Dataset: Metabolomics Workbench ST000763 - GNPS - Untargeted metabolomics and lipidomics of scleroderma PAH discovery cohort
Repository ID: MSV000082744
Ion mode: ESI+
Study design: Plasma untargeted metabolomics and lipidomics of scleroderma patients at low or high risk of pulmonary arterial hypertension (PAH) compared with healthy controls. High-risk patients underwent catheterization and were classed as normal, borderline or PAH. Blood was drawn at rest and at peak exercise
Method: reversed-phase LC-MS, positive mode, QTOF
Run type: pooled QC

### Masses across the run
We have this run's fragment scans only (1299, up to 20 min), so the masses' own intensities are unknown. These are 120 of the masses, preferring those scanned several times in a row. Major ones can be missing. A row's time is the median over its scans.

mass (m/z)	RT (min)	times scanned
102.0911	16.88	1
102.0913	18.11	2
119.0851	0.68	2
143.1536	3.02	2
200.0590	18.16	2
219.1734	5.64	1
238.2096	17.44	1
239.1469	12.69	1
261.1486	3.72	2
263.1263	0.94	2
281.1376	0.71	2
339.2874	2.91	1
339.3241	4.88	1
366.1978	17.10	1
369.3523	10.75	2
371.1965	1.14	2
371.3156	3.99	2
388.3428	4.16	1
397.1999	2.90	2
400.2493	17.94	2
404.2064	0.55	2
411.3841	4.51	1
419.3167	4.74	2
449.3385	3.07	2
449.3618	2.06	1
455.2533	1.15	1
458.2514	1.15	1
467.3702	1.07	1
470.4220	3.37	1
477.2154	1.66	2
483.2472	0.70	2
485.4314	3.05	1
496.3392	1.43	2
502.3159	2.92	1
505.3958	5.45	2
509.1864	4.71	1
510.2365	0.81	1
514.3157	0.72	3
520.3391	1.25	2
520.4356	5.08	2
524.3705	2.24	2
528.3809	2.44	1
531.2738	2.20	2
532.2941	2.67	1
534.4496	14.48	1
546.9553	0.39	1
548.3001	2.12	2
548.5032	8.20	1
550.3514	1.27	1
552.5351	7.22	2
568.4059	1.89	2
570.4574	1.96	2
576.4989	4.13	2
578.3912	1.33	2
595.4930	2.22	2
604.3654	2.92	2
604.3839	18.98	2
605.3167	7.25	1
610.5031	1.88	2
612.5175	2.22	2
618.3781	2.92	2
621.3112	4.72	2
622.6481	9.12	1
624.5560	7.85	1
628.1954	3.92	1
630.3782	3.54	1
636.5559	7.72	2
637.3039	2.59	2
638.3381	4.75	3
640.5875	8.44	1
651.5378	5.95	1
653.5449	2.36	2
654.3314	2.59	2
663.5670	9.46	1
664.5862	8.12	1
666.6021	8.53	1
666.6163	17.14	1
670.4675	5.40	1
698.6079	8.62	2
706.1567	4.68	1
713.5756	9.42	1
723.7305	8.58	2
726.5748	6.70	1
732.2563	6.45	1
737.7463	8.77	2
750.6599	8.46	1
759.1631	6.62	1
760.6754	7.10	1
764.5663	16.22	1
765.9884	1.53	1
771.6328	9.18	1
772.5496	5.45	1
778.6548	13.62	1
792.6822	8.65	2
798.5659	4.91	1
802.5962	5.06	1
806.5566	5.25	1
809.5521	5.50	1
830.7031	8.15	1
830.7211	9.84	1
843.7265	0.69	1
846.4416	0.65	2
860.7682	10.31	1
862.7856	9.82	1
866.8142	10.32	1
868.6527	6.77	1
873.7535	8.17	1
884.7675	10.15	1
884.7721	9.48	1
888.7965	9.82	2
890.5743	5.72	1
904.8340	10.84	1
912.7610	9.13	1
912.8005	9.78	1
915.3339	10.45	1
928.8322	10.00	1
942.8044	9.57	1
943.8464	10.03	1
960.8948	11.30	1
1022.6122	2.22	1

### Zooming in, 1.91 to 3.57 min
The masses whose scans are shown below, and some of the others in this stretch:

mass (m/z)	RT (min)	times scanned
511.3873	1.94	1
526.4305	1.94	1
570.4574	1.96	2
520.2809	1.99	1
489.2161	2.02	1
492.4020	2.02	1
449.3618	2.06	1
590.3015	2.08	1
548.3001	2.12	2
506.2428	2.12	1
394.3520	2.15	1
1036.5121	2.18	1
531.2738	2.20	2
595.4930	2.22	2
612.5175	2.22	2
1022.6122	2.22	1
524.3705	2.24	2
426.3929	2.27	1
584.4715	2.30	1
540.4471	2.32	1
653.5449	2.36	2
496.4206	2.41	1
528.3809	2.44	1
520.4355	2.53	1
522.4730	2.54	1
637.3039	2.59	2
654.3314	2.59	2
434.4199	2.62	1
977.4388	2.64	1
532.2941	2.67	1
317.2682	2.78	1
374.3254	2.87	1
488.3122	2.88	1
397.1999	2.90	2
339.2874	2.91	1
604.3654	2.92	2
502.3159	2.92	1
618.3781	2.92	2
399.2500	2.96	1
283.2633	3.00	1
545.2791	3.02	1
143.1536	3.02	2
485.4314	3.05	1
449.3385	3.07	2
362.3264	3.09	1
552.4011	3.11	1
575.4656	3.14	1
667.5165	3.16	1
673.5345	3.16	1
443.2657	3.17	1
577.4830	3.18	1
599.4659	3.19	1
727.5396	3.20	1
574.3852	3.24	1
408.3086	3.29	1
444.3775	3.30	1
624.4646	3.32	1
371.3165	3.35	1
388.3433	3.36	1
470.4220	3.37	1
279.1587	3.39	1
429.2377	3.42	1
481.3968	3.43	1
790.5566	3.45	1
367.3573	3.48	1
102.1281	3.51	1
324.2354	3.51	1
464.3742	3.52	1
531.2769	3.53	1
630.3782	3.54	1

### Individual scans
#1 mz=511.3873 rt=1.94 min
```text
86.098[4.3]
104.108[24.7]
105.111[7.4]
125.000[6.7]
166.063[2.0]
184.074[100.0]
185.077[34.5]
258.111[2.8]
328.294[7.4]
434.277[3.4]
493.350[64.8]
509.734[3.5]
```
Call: Ion C25H56N2O6P+, likely [M+NH4]+ of C25H52NO6P; structure open. Confidence 0.75. Likely class: Glycerophospholipids.
Annotated peaks: 104.108 C5H14NO+; 125.000 C2H6O4P+; 184.074 C5H15NO4P+

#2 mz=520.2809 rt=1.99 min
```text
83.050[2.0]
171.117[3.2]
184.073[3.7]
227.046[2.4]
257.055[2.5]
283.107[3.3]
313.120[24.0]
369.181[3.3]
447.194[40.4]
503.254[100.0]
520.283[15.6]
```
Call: Mass differences fit NH3 to 503.254. Ranked ion formulas (unconfirmed): C30H38N3O5+, score 0.68; C27H42N3O5S+, score 0.13. Under C30H38N3O5+: fragments: 503.254 C30H35N2O5+, 447.194 C26H27N2O5+, 313.120 C17H17N2O4+.

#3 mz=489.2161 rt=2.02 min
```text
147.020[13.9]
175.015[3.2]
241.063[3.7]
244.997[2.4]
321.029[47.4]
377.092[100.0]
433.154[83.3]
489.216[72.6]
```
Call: Ion formula probably C23H39O7P2+. This ion alone may not settle the call. Confidence 0.73.
Annotated peaks: 147.020 C5H8O3P+; 321.029 C11H15O7P2+; 377.092 C15H23O7P2+; 433.154 C19H31O7P2+; 489.216 C23H39O7P2+ precursor

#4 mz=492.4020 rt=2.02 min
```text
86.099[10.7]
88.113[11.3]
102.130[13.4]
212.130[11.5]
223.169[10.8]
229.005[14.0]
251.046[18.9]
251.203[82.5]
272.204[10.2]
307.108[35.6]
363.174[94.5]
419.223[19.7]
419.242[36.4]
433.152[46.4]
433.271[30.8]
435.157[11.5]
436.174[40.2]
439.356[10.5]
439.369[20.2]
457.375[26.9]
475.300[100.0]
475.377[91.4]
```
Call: Mass differences fit NH3 to 475.377. Low-mass fragments fit 88.113 C5H14N+.

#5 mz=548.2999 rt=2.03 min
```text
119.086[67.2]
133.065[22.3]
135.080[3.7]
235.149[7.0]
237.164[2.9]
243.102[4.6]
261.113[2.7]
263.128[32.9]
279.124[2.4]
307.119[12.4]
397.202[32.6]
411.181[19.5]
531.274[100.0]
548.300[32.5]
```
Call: Ion C33H42NO6+, likely [M+NH4]+ of C33H38O6; structure open. Confidence 0.89.
Annotated peaks: 119.086 C9H11+; 133.065 C9H9O+; 235.149 C18H19+; 243.102 C15H15O3+; 263.128 C15H19O4+; 307.119 C16H19O6+; 397.202 C24H29O5+; 411.181 C24H27O6+; 531.274 C33H39O6+; 548.300 C33H42NO6+ precursor

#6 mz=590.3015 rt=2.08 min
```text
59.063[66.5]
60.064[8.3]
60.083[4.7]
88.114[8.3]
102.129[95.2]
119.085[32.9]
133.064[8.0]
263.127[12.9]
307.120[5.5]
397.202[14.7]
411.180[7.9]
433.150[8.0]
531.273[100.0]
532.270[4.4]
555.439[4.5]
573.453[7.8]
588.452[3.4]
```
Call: Low-mass fragments fit 119.085 C9H11+, 102.129 C6H16N+.

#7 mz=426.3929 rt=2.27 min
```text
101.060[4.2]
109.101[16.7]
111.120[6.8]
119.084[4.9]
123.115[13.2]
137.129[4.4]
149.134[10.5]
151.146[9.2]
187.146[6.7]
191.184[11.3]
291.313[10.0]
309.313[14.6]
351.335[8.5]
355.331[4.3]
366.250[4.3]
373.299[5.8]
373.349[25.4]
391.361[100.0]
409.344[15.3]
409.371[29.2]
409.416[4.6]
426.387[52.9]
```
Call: Ranked ion formulas (unconfirmed): C26H52NO3+, score 0.67. If right, neutral C26H51NO3, [M+H]+. Under C26H52NO3+: fragment formulas: 409.371 C26H49O3+, 391.361 C26H47O2+, 373.349 C26H45O+, 149.134 C11H17+, 109.101 C8H13+, 101.060 C5H9O2+.

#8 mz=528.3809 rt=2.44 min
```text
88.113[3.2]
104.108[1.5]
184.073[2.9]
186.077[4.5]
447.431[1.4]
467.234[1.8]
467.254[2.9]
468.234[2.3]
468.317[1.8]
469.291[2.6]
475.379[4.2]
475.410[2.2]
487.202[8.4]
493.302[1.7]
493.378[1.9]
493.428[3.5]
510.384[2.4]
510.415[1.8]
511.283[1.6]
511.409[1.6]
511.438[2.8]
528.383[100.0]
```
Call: Low-mass fragments fit 104.108 C5H14NO+, 88.113 C5H14N+. Often a marker: 104.108 (choline); isomers are possible.

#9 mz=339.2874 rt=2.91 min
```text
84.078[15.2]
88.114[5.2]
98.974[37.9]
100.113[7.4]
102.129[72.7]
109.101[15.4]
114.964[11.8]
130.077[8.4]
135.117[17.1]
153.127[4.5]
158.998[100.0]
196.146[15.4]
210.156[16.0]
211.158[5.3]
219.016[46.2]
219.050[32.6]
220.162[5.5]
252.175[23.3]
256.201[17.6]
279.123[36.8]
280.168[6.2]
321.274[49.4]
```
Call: Low-mass fragments fit 109.101 C8H13+, 102.129 C6H16N+, 100.113 C6H14N+.

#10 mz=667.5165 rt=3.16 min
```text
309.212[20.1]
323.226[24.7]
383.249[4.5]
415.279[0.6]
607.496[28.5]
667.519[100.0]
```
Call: Mass differences fit C2H4O2 to 607.496. Ranked ion formulas (unconfirmed): C38H72N2O5P+, score 0.09.

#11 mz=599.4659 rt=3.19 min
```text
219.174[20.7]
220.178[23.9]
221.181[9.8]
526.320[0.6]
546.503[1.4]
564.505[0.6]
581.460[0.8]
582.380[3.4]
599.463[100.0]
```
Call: Ion formula probably C36H64NaO5+. This ion alone may not settle the call.

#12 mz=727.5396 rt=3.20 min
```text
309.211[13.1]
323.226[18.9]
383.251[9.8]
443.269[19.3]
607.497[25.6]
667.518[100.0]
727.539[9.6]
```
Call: Mass differences fit C2H4O2 to 667.518. Ranked ion formulas (unconfirmed): C38H81O8P2+, score 0.17; C40H76N2O7P+, score 0.13.

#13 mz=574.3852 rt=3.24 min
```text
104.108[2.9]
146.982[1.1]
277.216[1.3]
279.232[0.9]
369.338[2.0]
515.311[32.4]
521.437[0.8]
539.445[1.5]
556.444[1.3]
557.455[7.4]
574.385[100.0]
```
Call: Ion C28H58NNaO7P+, likely [M+Na]+ of C28H58NO7P; structure open. Confidence 0.85. Likely class: Glycerophospholipids.
Annotated peaks: 104.108 C5H14NO+; 369.338 C23H45O3+; 515.311 C25H49NaO7P+; 574.385 C28H58NNaO7P+ precursor

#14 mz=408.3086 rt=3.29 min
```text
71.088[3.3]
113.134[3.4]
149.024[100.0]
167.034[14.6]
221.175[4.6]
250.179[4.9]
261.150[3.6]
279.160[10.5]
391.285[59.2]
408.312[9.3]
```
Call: Ion C24H42NO4+, likely [M+NH4]+ of C24H38O4; structure open. Confidence 0.87. Likely class: Benzene and substituted derivatives.
Annotated peaks: 149.024 C8H5O3+; 167.034 C8H7O4+; 221.175 C11H25O4+; 250.179 C15H24NO2+; 279.160 C16H23O4+; 391.285 C24H39O4+; 408.312 C24H42NO4+ precursor

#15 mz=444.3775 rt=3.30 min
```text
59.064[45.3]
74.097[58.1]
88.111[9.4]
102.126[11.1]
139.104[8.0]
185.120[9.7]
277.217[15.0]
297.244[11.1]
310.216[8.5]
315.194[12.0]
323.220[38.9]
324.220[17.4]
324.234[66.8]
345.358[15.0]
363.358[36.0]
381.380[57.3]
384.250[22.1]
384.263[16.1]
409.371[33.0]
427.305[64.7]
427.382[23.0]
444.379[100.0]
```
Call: Low-mass fragments fit 74.097 C4H12N+.

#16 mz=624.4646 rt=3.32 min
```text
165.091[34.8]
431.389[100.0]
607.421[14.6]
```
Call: Ranked ion formulas (unconfirmed): C39H62NO5+, score 0.21.

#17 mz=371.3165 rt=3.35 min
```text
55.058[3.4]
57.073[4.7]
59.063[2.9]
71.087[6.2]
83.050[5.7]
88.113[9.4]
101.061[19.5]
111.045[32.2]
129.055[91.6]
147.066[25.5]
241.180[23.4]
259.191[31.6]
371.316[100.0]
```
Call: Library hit: Di(2-ethylhexyl) adipate; C22H42O4; [M+H]+; CCCCC(CC)COC(=O)CCCCC(=O)OCC(CC)CCCC. Class: Lipids and lipid-like molecules > Fatty Acyls.
Annotated peaks: 83.050 C5H7O+; 101.061 C5H9O2+; 111.045 C6H7O2+; 129.055 C6H9O3+; 147.066 C6H11O4+; 241.180 C14H25O3+ (piece *C(=O)CCCCC(=O)OCC(CC)CCCC); 259.191 C14H27O4+ (piece *OC(=O)CCCCC(=O)OCC(CC)CCCC); 371.316 C22H43O4+ precursor

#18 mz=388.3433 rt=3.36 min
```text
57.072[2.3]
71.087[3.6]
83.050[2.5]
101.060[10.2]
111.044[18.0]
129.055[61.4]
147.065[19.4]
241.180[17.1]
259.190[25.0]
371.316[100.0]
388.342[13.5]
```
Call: Elutes with scan 17, and together they fit one molecule, C22H42O4, as [M+H]+ there and [M+NH4]+ here. Likely Di(2-ethylhexyl) adipate, CCCCC(CC)COC(=O)CCCCC(=O)OCC(CC)CCCC (C22H42O4, [M+NH4]+). Confidence 0.85. Likely class: Fatty Acyls.
Annotated peaks: 101.060 C5H9O2+; 111.044 C6H7O2+; 129.055 C6H9O3+; 147.065 C6H11O4+; 259.190 C14H27O4+ (piece *OC(=O)CCCCC(=O)OCC(CC)CCCC); 371.316 C22H43O4+; 388.342 C22H46NO4+ precursor
Ranked candidates for C22H42O4 [M+NH4]+: Di(2-ethylhexyl) adipate, CCCCC(CC)COC(=O)CCCCC(=O)OCC(CC)CCCC: 0.85; Dioctyl adipate, CCCCCCCCOC(=O)CCCCC(=O)OCCCCCCCC: 0.07; none of these: 0.08

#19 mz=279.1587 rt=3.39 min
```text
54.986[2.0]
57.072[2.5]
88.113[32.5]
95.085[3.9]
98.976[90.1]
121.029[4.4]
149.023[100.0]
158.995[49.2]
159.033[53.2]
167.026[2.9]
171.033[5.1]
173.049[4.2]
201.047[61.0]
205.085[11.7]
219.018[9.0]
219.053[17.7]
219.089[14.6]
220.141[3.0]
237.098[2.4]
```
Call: Probably not a sample metabolite as such: calcium adduct ion, CaC10H27N2O4+. Confidence 0.73.

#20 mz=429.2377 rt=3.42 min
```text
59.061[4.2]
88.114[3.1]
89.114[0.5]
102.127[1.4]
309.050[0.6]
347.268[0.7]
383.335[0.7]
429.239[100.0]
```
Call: Likely siloxane background ion. This scan alone may not settle the call. Confidence 0.89.

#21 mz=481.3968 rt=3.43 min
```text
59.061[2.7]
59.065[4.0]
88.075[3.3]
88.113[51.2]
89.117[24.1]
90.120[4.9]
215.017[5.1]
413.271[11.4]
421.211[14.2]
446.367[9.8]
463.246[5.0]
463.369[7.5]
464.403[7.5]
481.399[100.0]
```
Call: Low-mass fragments fit 88.113 C5H14N+, 59.061 C2H7N2+.

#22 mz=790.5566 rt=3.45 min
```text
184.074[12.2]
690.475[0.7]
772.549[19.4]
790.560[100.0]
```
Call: Ion formula probably C42H81NO10P+. Confidence 0.90. Likely class: Glycerophospholipids.
Annotated peaks: 184.074 C5H15NO4P+; 772.549 C42H79NO9P+; 790.560 C42H81NO10P+ precursor

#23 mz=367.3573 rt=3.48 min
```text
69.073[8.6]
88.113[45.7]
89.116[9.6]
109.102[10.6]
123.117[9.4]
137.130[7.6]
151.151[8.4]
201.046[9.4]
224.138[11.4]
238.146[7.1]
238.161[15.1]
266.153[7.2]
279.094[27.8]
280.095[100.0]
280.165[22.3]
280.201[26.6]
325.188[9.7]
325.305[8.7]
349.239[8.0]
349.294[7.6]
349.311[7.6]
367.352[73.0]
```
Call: Low-mass fragments fit 123.117 C9H15+, 109.102 C8H13+, 88.113 C5H14N+.

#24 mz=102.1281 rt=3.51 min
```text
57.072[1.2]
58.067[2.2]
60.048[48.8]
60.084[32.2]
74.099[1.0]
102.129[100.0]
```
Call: Ion formula probably C6H16N+.

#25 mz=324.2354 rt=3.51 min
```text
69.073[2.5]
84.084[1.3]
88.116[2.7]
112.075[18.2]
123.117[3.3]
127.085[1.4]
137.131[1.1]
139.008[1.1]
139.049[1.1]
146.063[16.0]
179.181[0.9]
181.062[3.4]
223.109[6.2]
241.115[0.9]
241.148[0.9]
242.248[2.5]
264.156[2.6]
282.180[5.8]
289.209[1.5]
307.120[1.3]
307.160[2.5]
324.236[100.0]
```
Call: Ion formula probably C19H34NOS+. Confidence 0.59.
Annotated peaks: 112.075 C6H10NO+; 123.117 C9H15+; 146.063 C6H12NOS+; 242.248 C15H32NO+; 264.156 C16H24OS+•; 324.236 C19H34NOS+ precursor

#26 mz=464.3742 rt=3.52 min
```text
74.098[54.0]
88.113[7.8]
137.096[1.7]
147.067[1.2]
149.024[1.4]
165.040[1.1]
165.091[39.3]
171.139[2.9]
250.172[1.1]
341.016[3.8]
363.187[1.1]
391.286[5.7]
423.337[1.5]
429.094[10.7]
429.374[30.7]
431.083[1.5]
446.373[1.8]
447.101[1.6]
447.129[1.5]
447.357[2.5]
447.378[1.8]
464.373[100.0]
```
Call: Ion formula probably C28H50NO4+. This scan alone may not settle the call.

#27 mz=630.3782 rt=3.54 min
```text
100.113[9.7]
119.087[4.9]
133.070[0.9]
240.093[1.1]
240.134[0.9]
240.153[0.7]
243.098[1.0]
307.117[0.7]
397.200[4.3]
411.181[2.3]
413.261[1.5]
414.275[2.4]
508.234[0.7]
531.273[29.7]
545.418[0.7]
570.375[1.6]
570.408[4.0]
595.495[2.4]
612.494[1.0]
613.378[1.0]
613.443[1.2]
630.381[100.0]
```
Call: Low-mass fragments fit 119.087 C9H11+, 100.113 C6H14N+.

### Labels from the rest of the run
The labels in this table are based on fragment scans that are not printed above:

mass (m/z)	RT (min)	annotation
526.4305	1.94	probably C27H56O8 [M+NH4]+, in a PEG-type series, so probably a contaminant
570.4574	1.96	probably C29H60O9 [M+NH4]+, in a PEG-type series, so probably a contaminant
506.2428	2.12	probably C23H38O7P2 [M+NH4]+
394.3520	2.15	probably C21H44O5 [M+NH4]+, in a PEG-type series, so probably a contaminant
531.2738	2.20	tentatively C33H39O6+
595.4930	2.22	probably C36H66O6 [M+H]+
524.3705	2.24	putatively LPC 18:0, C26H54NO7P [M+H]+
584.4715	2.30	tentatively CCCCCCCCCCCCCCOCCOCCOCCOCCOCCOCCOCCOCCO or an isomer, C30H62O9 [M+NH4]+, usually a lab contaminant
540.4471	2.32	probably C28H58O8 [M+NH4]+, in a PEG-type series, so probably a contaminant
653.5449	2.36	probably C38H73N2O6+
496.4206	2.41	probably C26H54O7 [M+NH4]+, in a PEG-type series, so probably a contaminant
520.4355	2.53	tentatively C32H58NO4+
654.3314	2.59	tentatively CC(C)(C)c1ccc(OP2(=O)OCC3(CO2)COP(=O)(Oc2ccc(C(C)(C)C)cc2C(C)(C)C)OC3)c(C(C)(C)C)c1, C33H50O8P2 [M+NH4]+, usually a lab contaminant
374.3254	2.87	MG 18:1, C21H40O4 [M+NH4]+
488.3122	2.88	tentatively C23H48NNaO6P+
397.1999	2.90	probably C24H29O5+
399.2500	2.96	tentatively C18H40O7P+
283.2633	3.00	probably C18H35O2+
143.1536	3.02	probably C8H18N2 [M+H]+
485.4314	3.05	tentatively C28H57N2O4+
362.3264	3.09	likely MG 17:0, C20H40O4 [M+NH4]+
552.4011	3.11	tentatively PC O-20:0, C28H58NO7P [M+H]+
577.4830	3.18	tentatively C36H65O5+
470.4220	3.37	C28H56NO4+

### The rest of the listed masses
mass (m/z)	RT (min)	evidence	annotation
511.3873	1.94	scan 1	probably C25H52NO6P [M+NH4]+
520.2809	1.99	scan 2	not assigned
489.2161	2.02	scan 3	tentatively C23H39O7P2+
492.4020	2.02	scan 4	not assigned
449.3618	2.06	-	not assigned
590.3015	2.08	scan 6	not assigned
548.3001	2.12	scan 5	probably C33H38O6 [M+NH4]+
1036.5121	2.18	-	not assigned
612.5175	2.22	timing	probably [M+NH4]+ of the molecule that gives 595.4930 (C36H66O6)
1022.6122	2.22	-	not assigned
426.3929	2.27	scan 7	not assigned
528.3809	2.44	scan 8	not assigned
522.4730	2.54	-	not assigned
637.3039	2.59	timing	probably [M+H]+ of the molecule that gives 654.3314 (C33H50O8P2), usually a lab contaminant
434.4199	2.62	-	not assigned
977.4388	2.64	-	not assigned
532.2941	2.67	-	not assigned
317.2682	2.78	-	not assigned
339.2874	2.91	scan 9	not assigned
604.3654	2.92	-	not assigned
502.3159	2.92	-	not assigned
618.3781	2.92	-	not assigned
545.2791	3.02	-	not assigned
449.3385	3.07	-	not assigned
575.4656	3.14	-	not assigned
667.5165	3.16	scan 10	not assigned
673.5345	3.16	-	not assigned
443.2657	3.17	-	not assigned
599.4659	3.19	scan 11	tentatively C36H64NaO5+
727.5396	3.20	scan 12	not assigned
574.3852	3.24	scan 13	probably C28H58NO7P [M+Na]+
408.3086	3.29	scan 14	probably C24H38O4 [M+NH4]+
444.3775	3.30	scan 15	not assigned
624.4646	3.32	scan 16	not assigned
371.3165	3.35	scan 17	putatively Di(2-ethylhexyl) adipate, C22H42O4 [M+H]+, usually a lab contaminant
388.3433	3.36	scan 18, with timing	probably [M+NH4]+ of the molecule that gives 371.3165 (putatively Di(2-ethylhexyl) adipate), usually a lab contaminant
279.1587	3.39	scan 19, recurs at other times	probably a calcium adduct ion (perhaps background, or a peak's tail)
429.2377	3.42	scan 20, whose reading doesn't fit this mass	not assigned
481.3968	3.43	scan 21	not assigned
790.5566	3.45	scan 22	tentatively C42H81NO10P+
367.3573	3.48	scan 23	not assigned
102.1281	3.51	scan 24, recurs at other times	tentatively C6H16N+ (perhaps background, or a peak's tail)
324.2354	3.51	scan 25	tentatively C19H34NOS+
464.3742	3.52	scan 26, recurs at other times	tentatively C28H50NO4+ (perhaps background, or a peak's tail)
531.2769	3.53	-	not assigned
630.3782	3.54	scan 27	not assigned

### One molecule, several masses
- At 2.22 min, 2 masses probably come from one molecule, C36H66O6: 595.4930 [M+H]+ and 612.5175 [M+NH4]+.
- At 2.59 min, 2 masses probably come from one molecule, tentatively CC(C)(C)c1ccc(OP2(=O)OCC3(CO2)COP(=O)(Oc2ccc(C(C)(C)C)cc2C(C)(C)C)OC3)c(C(C)(C)C)c1 (C33H50O8P2), usually a lab contaminant: 654.3314 [M+NH4]+ and 637.3039 [M+H]+.
- At 3.35 min, 2 masses probably come from one molecule, putatively Di(2-ethylhexyl) adipate (C22H42O4), usually a lab contaminant: 371.3165 [M+H]+ and 388.3433 [M+NH4]+.